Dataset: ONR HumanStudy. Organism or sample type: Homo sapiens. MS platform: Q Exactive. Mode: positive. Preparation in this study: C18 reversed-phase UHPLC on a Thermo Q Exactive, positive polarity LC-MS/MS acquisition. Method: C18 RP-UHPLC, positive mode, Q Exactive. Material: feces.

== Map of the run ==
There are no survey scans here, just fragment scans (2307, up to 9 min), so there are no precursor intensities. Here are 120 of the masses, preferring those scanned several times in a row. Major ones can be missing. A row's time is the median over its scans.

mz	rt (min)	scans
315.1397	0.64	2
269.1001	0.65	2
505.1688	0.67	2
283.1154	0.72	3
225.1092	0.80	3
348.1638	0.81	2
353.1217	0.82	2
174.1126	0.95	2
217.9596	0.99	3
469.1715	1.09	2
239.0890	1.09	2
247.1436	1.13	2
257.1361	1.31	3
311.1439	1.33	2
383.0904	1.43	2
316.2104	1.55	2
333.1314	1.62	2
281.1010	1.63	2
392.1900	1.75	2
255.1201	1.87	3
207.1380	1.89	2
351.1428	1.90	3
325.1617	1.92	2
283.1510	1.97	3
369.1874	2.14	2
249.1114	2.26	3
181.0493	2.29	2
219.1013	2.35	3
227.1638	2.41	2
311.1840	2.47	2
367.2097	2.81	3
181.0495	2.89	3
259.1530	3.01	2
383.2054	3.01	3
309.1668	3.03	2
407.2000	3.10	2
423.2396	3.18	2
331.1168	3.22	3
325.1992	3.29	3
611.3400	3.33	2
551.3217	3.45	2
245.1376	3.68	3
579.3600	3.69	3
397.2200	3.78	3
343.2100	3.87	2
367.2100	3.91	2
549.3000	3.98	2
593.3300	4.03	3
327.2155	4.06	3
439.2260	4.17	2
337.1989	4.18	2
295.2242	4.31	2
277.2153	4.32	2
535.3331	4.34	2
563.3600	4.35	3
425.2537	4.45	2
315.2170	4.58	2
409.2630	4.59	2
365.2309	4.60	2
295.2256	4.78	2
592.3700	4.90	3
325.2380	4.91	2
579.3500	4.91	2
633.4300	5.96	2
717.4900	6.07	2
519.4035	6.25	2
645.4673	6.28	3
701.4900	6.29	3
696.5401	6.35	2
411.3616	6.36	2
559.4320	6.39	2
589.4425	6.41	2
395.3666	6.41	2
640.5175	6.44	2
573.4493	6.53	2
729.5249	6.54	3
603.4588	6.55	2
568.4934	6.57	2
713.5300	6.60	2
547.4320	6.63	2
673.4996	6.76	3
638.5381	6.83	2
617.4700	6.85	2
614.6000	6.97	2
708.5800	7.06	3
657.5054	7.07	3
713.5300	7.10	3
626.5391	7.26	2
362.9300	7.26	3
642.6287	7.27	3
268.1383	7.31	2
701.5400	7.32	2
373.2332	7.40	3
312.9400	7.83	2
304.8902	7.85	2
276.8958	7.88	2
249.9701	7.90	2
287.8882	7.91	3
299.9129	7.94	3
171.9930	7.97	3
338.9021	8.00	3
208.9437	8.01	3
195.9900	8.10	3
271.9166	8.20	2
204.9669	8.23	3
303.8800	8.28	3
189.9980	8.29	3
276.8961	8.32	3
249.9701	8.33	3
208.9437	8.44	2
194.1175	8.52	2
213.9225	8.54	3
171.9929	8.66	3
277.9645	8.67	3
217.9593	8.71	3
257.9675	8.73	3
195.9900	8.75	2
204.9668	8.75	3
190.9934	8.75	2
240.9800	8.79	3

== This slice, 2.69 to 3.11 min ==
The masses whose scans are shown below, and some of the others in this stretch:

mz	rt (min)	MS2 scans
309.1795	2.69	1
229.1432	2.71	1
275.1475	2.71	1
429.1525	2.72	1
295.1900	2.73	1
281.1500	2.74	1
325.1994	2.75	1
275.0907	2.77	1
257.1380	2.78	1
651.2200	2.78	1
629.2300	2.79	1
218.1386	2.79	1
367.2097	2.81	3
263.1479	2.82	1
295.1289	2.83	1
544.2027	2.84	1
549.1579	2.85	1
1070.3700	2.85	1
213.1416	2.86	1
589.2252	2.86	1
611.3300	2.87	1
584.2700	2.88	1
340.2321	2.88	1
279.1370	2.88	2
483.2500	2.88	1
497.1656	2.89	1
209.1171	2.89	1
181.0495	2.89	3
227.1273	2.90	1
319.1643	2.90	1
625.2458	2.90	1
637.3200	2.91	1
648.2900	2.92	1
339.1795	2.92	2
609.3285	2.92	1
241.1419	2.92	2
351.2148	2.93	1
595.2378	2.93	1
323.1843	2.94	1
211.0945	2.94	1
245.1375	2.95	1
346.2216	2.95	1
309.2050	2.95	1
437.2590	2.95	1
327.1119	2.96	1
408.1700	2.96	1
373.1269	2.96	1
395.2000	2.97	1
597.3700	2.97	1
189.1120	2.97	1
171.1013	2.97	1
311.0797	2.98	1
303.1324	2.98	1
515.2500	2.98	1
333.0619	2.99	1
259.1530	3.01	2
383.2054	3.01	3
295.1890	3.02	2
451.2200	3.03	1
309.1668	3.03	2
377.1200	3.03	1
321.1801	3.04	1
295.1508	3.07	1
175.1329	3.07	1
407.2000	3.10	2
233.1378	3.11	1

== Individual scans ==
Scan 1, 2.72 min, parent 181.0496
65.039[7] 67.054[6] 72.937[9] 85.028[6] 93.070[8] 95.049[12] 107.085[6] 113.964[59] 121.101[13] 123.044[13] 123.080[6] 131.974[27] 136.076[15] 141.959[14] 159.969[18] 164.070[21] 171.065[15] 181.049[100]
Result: Composition C9H9O4+; not identified further. Some main peaks are unassigned, so the spectrum may be mixed.

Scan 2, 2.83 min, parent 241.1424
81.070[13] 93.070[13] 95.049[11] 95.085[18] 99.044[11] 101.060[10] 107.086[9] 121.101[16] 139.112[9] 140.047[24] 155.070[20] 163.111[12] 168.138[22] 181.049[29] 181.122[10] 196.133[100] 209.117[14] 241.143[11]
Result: Best ion formula, uncertain: C13H21O4+.
Peaks: 81.070 C6H9+ | 93.070 C7H9+ | 95.049 C6H7O+ | 95.085 C7H11+ | 99.044 C5H7O2+ | 101.060 C5H9O2+ | 107.086 C8H11+ | 139.112 C9H15O+ | 155.070 C8H11O3+ | 163.111 C11H15O+ | 181.122 C11H17O2+ | 209.117 C12H17O3+ | 241.143 C13H21O4+ precursor

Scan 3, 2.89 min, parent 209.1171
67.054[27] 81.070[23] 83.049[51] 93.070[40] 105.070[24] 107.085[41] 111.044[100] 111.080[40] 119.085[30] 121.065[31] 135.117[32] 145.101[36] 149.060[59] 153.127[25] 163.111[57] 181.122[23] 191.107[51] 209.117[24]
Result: Composition C12H17O3+; not identified further.
Peaks: 67.054 C5H7+ | 81.070 C6H9+ | 83.049 C5H7O+ | 93.070 C7H9+ | 105.070 C8H9+ | 107.085 C8H11+ | 111.044 C6H7O2+ | 111.080 C7H11O+ | 119.085 C9H11+ | 121.065 C8H9O+ | 135.117 C10H15+ | 145.101 C11H13+ | 149.060 C9H9O2+ | 153.127 C10H17O+ | 163.111 C11H15O+ | 181.122 C11H17O2+ | 191.107 C12H15O2+ | 209.117 C12H17O3+ precursor

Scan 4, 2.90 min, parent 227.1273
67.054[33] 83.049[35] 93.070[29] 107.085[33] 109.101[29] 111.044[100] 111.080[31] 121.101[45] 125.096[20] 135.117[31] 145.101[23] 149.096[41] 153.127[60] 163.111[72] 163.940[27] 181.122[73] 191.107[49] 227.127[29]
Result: Composition C12H19O4+; not identified further. May be an in-source fragment.
Peaks: 67.054 C5H7+ | 83.049 C5H7O+ | 93.070 C7H9+ | 107.085 C8H11+ | 109.101 C8H13+ | 111.044 C6H7O2+ | 111.080 C7H11O+ | 135.117 C10H15+ | 145.101 C11H13+ | 153.127 C10H17O+ | 163.111 C11H15O+ | 181.122 C11H17O2+ | 191.107 C12H15O2+ | 227.127 C12H19O4+ precursor

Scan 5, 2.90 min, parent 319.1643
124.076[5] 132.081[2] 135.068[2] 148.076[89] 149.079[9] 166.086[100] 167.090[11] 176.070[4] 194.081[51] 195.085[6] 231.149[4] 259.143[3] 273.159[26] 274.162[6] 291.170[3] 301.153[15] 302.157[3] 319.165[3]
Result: Composition C17H23N2O4+; not identified further.
Peaks: 124.076 C7H10NO+ | 148.076 C9H10NO+ | 166.086 C9H12NO2+ | 194.081 C10H12NO3+ | 231.149 C14H19N2O+ | 273.159 C16H21N2O2+ | 301.153 C17H21N2O3+ | 319.165 C17H23N2O4+ precursor

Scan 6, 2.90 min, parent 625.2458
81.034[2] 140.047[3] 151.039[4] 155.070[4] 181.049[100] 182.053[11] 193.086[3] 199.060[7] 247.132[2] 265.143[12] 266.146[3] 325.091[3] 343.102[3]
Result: [M+H]+ of C30H40O14; a weak lead is COc1cc(C(=O)OCC2OC(OC3CC4(C)COC(C)(C3)C4(O)C=CC(C)=CC(=O)O)C(O)C(O)C2O)cc(OC)c1O or something close to it. Class: Tannins.
Peaks: 151.039 C8H7O3+ | 181.049 C9H9O4+ | 199.060 C9H11O5+ | 265.143 C15H21O4+

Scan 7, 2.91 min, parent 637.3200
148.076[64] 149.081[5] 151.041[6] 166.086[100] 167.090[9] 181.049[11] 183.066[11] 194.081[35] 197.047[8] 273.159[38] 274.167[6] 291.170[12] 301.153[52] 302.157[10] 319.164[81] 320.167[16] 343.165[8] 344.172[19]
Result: Best ion formula, uncertain: C34H45N4O8+.
Peaks: 148.076 C9H10NO+ | 166.086 C9H12NO2+ | 194.081 C10H12NO3+ | 273.159 C16H21N2O2+ | 291.170 C16H23N2O3+ | 301.153 C17H21N2O3+ | 319.164 C17H23N2O4+ | 343.165 C19H23N2O4+

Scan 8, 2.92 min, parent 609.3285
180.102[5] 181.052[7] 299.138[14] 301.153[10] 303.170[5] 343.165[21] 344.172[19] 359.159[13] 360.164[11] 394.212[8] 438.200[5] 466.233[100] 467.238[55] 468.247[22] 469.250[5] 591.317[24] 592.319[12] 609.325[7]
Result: Ion C33H45N4O7+, likely [M+H]+ of C33H44N4O7; structure open.
Peaks: 180.102 C10H14NO2+ | 299.138 C17H19N2O3+ | 301.153 C17H21N2O3+ | 303.170 C17H23N2O3+ | 343.165 C19H23N2O4+ | 359.159 C19H23N2O5+ | 394.212 C23H28N3O3+ | 438.200 C24H28N3O5+ | 466.233 C26H32N3O5+ | 468.247 C26H34N3O5+ | 591.317 C33H43N4O6+ | 609.325 C33H45N4O7+ precursor

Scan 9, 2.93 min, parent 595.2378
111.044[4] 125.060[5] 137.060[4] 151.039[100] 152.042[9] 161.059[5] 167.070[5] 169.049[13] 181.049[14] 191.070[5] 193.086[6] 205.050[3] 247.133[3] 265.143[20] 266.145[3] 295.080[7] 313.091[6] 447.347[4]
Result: [M+H]+ of C29H38O13; a weak lead is COc1cc(C(=O)OCC2OC(OC3CC4(C)COC(C)(C3)C4(O)C=CC(C)=CC(=O)O)C(O)C(O)C2O)ccc1O or something close to it.
Candidates for C29H38O13 [M+H]+, with the chance of each: COc1cc(C(=O)OCC2OC(OC3CC4(C)COC(C)(C3)C4(O)C=CC(C)=CC(=O)O)C(O)C(O)C2O)ccc1O 0.43 | something else 0.57
Peaks: 111.044 C6H7O2+ | 125.060 C7H9O2+ | 151.039 C8H7O3+ | 161.059 C10H9O2+ | 167.070 C9H11O3+ | 169.049 C8H9O4+ | 181.049 C9H9O4+ | 191.070 C11H11O3+ | 193.086 C11H13O3+ | 265.143 C15H21O4+ | 295.080 C14H15O7+ | 313.091 C14H17O8+

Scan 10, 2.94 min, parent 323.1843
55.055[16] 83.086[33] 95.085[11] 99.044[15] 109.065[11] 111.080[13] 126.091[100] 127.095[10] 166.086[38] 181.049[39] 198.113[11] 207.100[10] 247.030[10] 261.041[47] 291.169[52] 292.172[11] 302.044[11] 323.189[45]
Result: By mass alone: 95.085 C7H11+, 83.086 C6H11+, 55.055 C4H7+.

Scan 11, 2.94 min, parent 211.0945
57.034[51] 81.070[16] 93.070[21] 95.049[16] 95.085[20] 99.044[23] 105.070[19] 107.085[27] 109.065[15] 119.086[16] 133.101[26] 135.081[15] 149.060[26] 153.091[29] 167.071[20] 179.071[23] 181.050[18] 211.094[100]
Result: Ranked ion formulas (unconfirmed): C11H15O4+, score 0.73. Assuming C11H15O4+: peaks explained: 181.050 C9H9O4+, 179.071 C10H11O3+, 167.071 C9H11O3+, 153.091 C9H13O2+, 149.060 C9H9O2+, 135.081 C9H11O+, 133.101 C10H13+, 119.086 C9H11+, 109.065 C7H9O+, 107.085 C8H11+, 105.070 C8H9+, 99.044 C5H7O2+, 95.085 C7H11+, 95.049 C6H7O+, 93.070 C7H9+, 81.070 C6H9+, 57.034 C3H5O+.

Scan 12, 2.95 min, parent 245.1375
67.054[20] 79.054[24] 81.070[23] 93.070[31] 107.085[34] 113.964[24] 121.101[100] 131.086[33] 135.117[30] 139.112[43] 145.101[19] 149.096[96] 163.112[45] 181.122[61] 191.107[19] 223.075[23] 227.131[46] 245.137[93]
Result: Ion C12H21O5+, likely [M+H]+ of C12H20O5; structure open.
Peaks: 67.054 C5H7+ | 79.054 C6H7+ | 81.070 C6H9+ | 93.070 C7H9+ | 107.085 C8H11+ | 131.086 C10H11+ | 135.117 C10H15+ | 139.112 C9H15O+ | 145.101 C11H13+ | 163.112 C11H15O+ | 181.122 C11H17O2+ | 191.107 C12H15O2+ | 245.137 C12H21O5+ precursor

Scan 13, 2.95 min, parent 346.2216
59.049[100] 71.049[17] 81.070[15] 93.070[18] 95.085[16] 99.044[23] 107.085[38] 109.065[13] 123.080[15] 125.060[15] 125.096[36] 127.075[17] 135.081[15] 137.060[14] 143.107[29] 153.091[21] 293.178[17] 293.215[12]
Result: Ion C17H32NO6+, likely [M+NH4]+ of C17H28O6; structure open.
Peaks: 59.049 C3H7O+ | 71.049 C4H7O+ | 81.070 C6H9+ | 93.070 C7H9+ | 95.085 C7H11+ | 99.044 C5H7O2+ | 107.085 C8H11+ | 109.065 C7H9O+ | 125.060 C7H9O2+ | 127.075 C7H11O2+ | 135.081 C9H11O+ | 137.060 C8H9O2+ | 143.107 C8H15O2+ | 153.091 C9H13O2+

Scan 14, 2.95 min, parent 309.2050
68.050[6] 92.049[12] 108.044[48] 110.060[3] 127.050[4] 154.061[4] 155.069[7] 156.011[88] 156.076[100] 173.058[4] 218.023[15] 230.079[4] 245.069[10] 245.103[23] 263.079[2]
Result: Composition C18H29O4+; not identified further. A better scan would help confirm this. Some main peaks are unassigned, so the spectrum may be mixed.

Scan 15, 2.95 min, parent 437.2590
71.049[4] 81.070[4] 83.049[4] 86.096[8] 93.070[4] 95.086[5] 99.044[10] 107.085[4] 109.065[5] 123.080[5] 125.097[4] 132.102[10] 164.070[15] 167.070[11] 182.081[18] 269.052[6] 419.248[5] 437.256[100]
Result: Ranked ion formulas (unconfirmed): C18H37N4O8+, score 0.27. Losses from the precursor: H2O to 419.248. By mass alone: 107.085 C8H11+, 95.086 C7H11+, 93.070 C7H9+, 86.096 C5H12N+, 81.070 C6H9+. Possible markers: 86.096 (leucine or isoleucine immonium).

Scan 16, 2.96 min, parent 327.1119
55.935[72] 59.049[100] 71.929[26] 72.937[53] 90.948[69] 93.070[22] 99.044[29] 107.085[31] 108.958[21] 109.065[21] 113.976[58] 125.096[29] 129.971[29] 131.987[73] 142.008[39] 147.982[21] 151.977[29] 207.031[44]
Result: By mass alone: 107.085 C8H11+, 93.070 C7H9+, 59.049 C3H7O+.

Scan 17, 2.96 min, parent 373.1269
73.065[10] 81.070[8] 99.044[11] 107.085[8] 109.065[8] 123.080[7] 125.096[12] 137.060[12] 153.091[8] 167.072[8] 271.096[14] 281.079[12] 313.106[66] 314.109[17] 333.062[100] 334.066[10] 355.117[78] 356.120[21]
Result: Ion C20H21O7+, likely [M+H]+ of C20H20O7; structure open. A better scan would help confirm this.
Peaks: 73.065 C4H9O+ | 81.070 C6H9+ | 99.044 C5H7O2+ | 107.085 C8H11+ | 109.065 C7H9O+ | 137.060 C8H9O2+ | 153.091 C9H13O2+ | 271.096 C16H15O4+ | 281.079 C17H13O4+ | 313.106 C18H17O5+ | 355.117 C20H19O6+

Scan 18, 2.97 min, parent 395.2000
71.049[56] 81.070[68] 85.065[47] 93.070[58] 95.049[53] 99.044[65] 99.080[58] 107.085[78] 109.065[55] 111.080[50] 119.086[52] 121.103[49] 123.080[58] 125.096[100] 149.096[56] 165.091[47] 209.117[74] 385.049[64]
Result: Best ion formula, uncertain: C19H32NaO7+. A better scan would help confirm this.
Peaks: 71.049 C4H7O+ | 81.070 C6H9+ | 85.065 C5H9O+ | 93.070 C7H9+ | 95.049 C6H7O+ | 99.044 C5H7O2+ | 99.080 C6H11O+ | 107.085 C8H11+ | 109.065 C7H9O+ | 111.080 C7H11O+ | 119.086 C9H11+ | 165.091 C10H13O2+ | 209.117 C12H17O3+

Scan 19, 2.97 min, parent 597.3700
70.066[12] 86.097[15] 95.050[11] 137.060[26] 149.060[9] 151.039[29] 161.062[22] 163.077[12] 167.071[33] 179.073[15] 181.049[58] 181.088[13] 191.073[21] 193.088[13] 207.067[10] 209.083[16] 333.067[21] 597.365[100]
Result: By mass alone: 86.097 C5H12N+, 70.066 C4H8N+. Possible markers: 70.066 (proline immonium).

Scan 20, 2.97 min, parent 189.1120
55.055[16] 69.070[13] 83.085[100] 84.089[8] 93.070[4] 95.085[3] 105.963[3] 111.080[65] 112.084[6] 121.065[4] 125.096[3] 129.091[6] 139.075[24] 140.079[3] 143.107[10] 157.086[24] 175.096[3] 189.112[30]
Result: [M+H]+ of C9H16O4; a weak lead is Suberic acid monomethyl ester, COC(=O)CCCCCCC(=O)O or something close to it.
Candidates for C9H16O4 [M+H]+, with the chance of each: Suberic acid monomethyl ester, COC(=O)CCCCCCC(=O)O 0.35 | Azelaic acid, O=C(O)CCCCCCCC(=O)O 0.10 | something else 0.55
Peaks: 55.055 C4H7+ | 69.070 C5H9+ | 83.085 C6H11+ | 93.070 C7H9+ | 111.080 C7H11O+ | 129.091 C7H13O2+ | 139.075 C8H11O2+ | 143.107 C8H15O2+ | 157.086 C8H13O3+ | 189.112 C9H17O4+ precursor

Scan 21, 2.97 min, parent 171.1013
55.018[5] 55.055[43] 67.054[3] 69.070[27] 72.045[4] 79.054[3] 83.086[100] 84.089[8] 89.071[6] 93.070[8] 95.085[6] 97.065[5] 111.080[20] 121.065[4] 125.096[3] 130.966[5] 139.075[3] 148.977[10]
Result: Comes out with scan 20, and together they fit one molecule, C9H16O4, as [M+H]+ there and [M+H-H2O]+ here. So this ion is probably C9H15O3+.
Peaks: 55.018 C3H3O+ | 55.055 C4H7+ | 69.070 C5H9+ | 83.086 C6H11+ | 93.070 C7H9+ | 95.085 C7H11+ | 97.065 C6H9O+ | 111.080 C7H11O+ | 121.065 C8H9O+

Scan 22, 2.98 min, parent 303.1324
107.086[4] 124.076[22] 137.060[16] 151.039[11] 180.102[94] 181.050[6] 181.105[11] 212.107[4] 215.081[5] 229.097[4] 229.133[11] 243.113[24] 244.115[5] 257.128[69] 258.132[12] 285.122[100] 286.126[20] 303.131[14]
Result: Composition C16H19N2O4+; not identified further.
Peaks: 107.086 C8H11+ | 124.076 C7H10NO+ | 137.060 C8H9O2+ | 151.039 C8H7O3+ | 180.102 C10H14NO2+ | 181.050 C9H9O4+ | 212.107 C14H14NO+ | 215.081 C12H11N2O2+ | 229.097 C13H13N2O2+ | 229.133 C14H17N2O+ | 243.113 C14H15N2O2+ | 257.128 C15H17N2O2+ | 285.122 C16H17N2O3+ | 303.131 C16H19N2O4+ precursor

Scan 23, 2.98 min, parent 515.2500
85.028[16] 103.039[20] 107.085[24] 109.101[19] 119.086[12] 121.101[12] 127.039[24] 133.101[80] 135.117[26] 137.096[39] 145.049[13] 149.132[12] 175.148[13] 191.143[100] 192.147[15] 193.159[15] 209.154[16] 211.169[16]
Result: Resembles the [M+H]+ spectrum of a known compound (CC1=C(C=CC(C)OC2OC(CO)C(O)C(O)C2OC2OCC(O)(CO)C2O)C(C)(C)CC(=O)C1, m/z 503.2487); the precursor differs by +C. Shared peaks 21, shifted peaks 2. That gives C25H38O11 ([M+H]+). The formula is firmer than the structure.
Peaks: 85.028 C4H5O2+ | 107.085 C8H11+ | 109.101 C8H13+ | 119.086 C9H11+ | 133.101 C10H13+ | 135.117 C10H15+ | 137.096 C9H13O+ | 145.049 C6H9O4+ | 149.132 C11H17+ | 175.148 C13H19+ | 191.143 C13H19O+ | 209.154 C13H21O2+

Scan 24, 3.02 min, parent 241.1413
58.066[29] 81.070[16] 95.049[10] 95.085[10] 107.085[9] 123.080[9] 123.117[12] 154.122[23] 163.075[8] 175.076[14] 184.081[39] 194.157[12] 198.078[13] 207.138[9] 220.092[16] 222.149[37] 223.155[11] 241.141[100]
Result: By mass alone: 123.117 C9H15+, 107.085 C8H11+, 95.085 C7H11+, 58.066 C3H8N+.

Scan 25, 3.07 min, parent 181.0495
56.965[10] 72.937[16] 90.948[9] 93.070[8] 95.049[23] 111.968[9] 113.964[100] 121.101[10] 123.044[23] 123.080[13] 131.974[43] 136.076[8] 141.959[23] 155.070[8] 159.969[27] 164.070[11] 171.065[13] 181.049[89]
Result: Composition C9H9O4+; not identified further. Some main peaks are unassigned, so the spectrum may be mixed.

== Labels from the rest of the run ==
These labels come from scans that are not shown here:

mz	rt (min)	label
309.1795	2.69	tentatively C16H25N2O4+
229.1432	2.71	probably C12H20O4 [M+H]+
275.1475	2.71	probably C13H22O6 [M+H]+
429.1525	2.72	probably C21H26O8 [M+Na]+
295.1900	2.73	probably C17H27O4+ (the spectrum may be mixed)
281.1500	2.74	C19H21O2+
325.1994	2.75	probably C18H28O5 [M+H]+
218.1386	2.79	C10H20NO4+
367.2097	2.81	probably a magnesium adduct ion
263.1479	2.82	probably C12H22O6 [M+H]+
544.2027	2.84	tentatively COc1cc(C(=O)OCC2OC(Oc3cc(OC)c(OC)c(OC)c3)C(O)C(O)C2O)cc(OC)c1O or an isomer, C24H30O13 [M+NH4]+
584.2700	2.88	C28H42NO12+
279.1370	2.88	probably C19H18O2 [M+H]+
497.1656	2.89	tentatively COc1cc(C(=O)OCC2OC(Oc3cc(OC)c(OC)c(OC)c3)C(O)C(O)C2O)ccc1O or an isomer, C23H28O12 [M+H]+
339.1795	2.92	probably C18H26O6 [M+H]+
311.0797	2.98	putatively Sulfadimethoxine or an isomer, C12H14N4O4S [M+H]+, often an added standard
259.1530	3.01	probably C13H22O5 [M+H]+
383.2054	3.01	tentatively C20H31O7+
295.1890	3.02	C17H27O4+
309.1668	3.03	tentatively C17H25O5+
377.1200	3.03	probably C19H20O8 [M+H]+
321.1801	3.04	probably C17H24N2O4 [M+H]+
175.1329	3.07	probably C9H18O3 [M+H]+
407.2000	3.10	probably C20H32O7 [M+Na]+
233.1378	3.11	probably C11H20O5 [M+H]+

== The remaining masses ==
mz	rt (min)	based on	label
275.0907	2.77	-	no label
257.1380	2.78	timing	probably [M+H-H2O]+ of the molecule that gives 275.1475 (C13H22O6)
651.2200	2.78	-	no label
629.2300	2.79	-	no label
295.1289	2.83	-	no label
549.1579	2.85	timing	probably [M+Na]+ of the molecule that gives 544.2027 (C24H30O13)
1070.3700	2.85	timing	probably [2M+NH4]+ of the molecule that gives 544.2027 (C24H30O13)
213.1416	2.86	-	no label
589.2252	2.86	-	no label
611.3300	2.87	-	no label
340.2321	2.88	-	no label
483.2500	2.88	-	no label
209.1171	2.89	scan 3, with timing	probably [M+H-2H2O]+ of the molecule that gives 245.1375 (C12H20O5)
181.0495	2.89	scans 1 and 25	probably C9H9O4+ (the spectrum may be mixed)
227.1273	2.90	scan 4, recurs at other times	C12H19O4+ (perhaps background, or a peak's tail)
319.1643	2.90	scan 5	C17H23N2O4+
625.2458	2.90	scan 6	tentatively COc1cc(C(=O)OCC2OC(OC3CC4(C)COC(C)(C3)C4(O)C=CC(C)=CC(=O)O)C(O)C(O)C2O)cc(OC)c1O or an isomer, C30H40O14 [M+H]+
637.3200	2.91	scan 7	tentatively C34H45N4O8+
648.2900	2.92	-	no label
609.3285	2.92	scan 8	probably C33H44N4O7 [M+H]+
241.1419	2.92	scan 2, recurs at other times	tentatively C13H21O4+ (perhaps background, or a peak's tail)
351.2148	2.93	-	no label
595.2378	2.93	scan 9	tentatively COc1cc(C(=O)OCC2OC(OC3CC4(C)COC(C)(C3)C4(O)C=CC(C)=CC(=O)O)C(O)C(O)C2O)ccc1O or an isomer, C29H38O13 [M+H]+
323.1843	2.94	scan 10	no label
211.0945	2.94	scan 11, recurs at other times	no label (perhaps background, or a peak's tail)
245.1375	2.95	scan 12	probably C12H20O5 [M+H]+
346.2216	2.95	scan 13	probably C17H28O6 [M+NH4]+
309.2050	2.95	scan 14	probably C18H29O4+ (the spectrum may be mixed)
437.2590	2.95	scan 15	no label
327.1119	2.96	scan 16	no label
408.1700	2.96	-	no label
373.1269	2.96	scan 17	probably C20H20O7 [M+H]+
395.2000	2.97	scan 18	tentatively C19H32NaO7+
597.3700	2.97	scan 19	no label
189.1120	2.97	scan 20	tentatively Suberic acid monomethyl ester or an isomer, C9H16O4 [M+H]+
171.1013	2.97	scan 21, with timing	probably [M+H-H2O]+ of the molecule that gives 189.1120 (tentatively Suberic acid monomethyl ester or an isomer)
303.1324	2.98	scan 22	C16H19N2O4+
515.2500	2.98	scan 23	probably C25H38O11 [M+H]+
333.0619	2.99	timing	probably [M+Na]+ of the molecule that gives 311.0797 (putatively Sulfadimethoxine or an isomer), often an added standard
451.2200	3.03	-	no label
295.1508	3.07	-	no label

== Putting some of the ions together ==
- At 2.71 min, 2 masses probably come from one molecule, C13H22O6: 275.1475 [M+H]+ and 257.1380 [M+H-H2O]+.
- At 2.84 min, 3 masses probably come from one molecule, tentatively COc1cc(C(=O)OCC2OC(Oc3cc(OC)c(OC)c(OC)c3)C(O)C(O)C2O)cc(OC)c1O or an isomer (C24H30O13): 544.2027 [M+NH4]+, 549.1579 [M+Na]+ and 1070.3700 [2M+NH4]+.
- At 2.95 min, 2 masses probably come from one molecule, C12H20O5: 245.1375 [M+H]+ and 209.1171 [M+H-2H2O]+.
- At 2.97 min, 2 masses probably come from one molecule, tentatively Suberic acid monomethyl ester or an isomer (C9H16O4): 189.1120 [M+H]+ and 171.1013 [M+H-H2O]+.
- At 2.98 min, 2 masses probably come from one molecule, putatively Sulfadimethoxine or an isomer (C12H14N4O4S), often an added standard: 311.0797 [M+H]+ and 333.0619 [M+Na]+.